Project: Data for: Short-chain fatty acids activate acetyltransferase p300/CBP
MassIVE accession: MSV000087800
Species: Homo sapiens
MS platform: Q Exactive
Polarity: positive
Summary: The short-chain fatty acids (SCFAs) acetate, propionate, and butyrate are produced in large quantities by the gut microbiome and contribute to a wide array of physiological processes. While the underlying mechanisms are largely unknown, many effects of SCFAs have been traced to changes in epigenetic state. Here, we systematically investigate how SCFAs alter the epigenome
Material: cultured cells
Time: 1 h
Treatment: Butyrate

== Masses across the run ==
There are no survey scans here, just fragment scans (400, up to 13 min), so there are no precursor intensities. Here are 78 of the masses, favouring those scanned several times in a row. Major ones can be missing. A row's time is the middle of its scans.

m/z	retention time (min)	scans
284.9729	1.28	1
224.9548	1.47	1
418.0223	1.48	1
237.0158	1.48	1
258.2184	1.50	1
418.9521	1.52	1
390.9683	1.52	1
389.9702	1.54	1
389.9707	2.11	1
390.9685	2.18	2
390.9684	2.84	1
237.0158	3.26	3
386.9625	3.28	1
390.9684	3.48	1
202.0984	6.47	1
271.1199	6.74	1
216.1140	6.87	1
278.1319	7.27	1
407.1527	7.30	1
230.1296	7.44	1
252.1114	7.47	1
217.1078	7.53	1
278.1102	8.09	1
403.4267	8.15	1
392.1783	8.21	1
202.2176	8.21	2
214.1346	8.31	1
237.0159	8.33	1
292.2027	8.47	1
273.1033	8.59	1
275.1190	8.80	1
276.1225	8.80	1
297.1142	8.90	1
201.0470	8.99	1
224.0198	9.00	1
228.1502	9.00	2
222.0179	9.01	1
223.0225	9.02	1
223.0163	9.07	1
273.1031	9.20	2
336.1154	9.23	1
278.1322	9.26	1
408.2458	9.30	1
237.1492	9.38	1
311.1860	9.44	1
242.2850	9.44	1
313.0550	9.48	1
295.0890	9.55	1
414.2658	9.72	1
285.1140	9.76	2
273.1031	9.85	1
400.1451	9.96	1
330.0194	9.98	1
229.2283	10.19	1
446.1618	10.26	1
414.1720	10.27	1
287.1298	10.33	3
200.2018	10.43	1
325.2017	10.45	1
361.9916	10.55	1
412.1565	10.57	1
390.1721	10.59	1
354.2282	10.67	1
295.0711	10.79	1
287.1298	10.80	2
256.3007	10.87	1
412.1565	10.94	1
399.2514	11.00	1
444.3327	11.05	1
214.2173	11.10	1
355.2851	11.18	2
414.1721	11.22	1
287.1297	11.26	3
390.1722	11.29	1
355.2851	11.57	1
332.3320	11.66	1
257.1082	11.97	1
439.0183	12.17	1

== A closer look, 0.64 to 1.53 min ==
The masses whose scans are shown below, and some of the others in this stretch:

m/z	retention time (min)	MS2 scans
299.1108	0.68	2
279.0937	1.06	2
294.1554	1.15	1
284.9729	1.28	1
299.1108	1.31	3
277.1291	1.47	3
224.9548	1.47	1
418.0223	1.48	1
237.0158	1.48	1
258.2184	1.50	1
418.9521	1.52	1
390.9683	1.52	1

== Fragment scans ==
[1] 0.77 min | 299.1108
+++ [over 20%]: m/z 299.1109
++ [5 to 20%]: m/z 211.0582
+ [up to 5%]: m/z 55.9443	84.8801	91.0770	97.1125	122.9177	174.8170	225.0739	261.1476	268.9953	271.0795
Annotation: Likely Triethyl citrate, CCOC(=O)CC(O)(CC(=O)OCC)C(=O)OCC (C12H20O7, [M+Na]+). Likely class: Carboxylic acids and derivatives. This scan alone may not settle the call.
Ranked candidates for C12H20O7 [M+Na]+:
- 0.78 Triethyl citrate, CCOC(=O)CC(O)(CC(=O)OCC)C(=O)OCC
- 0.22 none of these
Assigned peaks:
- 211.0582 C8H12NaO5+ (loss of C4H8O2)
- 225.0739 C9H14NaO5+ (loss of C3H6O2)
- 271.0795 C10H16NaO7+ (loss of C2H4)
- 299.1109 C12H20NaO7+ (precursor)

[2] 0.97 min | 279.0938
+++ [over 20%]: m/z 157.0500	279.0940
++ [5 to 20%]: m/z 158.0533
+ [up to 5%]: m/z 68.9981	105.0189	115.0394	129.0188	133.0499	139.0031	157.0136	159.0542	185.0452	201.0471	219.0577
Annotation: Best ion formula, uncertain: C18H16OP+.

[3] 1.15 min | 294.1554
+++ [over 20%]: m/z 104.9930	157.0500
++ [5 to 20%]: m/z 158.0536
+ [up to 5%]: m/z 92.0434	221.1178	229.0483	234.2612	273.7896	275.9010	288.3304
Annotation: Likely Triethyl citrate, CCOC(=O)CC(O)(CC(=O)OCC)C(=O)OCC (C12H20O7, [M+NH4]+). Likely class: Carboxylic acids and derivatives.
Ranked candidates for C12H20O7 [M+NH4]+:
- 0.86 Triethyl citrate, CCOC(=O)CC(O)(CC(=O)OCC)C(=O)OCC
- 0.14 none of these

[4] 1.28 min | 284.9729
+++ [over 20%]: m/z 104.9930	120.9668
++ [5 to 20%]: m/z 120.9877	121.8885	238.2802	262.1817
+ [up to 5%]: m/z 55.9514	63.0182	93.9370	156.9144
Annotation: Reads as inorganic or metal-containing ion.

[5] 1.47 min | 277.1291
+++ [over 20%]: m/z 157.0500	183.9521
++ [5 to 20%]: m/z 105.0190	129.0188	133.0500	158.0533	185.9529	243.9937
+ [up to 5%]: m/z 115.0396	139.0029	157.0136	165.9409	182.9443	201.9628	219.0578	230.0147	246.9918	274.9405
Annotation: [M+H]+ of C12H20O7; probably Triethyl citrate, CCOC(=O)CC(O)(CC(=O)OCC)C(=O)OCC or a near isomer.
Ranked candidates for C12H20O7 [M+H]+:
- 0.37 Triethyl citrate, CCOC(=O)CC(O)(CC(=O)OCC)C(=O)OCC
- 0.63 none of these
Assigned peaks:
- 105.0190 C3H5O4+ (loss of C9H16O3)
- 115.0396 C5H7O3+ (loss of C7H14O4)

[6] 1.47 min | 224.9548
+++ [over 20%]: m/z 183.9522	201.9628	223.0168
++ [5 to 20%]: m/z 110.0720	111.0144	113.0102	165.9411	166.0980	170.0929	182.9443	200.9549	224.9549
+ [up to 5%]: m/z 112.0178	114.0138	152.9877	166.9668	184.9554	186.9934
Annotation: Unassigned.

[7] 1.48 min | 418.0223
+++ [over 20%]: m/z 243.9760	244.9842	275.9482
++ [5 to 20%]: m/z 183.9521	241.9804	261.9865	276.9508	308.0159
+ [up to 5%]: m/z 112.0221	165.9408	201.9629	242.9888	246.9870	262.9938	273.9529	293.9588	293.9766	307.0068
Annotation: Reads as inorganic or metal-containing ion.

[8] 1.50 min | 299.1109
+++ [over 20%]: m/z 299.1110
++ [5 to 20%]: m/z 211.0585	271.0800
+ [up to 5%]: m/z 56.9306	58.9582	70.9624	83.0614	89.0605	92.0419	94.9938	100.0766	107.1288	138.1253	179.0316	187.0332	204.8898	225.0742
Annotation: [M+Na]+ of C12H20O7; probably Triethyl citrate, CCOC(=O)CC(O)(CC(=O)OCC)C(=O)OCC or a near isomer.
Ranked candidates for C12H20O7 [M+Na]+:
- 0.46 Triethyl citrate, CCOC(=O)CC(O)(CC(=O)OCC)C(=O)OCC
- 0.54 none of these
Assigned peaks:
- 89.0605 C4H9O2+
- 179.0316 C7H8NaO4+ (loss of C5H12O3)
- 211.0585 C8H12NaO5+ (loss of C4H8O2)
- 225.0742 C9H14NaO5+ (loss of C3H6O2)
- 271.0800 C10H16NaO7+ (loss of C2H4)
- 299.1110 C12H20NaO7+ (precursor)

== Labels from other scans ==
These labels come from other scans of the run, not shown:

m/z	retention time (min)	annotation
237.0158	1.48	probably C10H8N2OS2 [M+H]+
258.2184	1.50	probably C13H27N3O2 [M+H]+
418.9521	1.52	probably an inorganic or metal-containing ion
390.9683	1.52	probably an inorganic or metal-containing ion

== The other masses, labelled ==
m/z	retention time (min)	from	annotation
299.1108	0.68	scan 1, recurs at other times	likely Triethyl citrate, C12H20O7 [M+Na]+, usually a lab contaminant (perhaps background, or a peak's tail)
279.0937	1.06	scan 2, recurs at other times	tentatively C18H16OP+ (perhaps background, or a peak's tail)
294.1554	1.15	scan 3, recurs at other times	likely Triethyl citrate, C12H20O7 [M+NH4]+, usually a lab contaminant (perhaps background, or a peak's tail)
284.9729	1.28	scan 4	probably an inorganic or metal-containing ion
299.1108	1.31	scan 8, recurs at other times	likely Triethyl citrate or an isomer, C12H20O7 [M+Na]+, usually a lab contaminant (perhaps background, or a peak's tail)
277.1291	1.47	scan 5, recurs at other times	likely Triethyl citrate or an isomer, C12H20O7 [M+H]+, usually a lab contaminant (perhaps background, or a peak's tail)
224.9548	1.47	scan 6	no label
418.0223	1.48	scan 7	probably an inorganic or metal-containing ion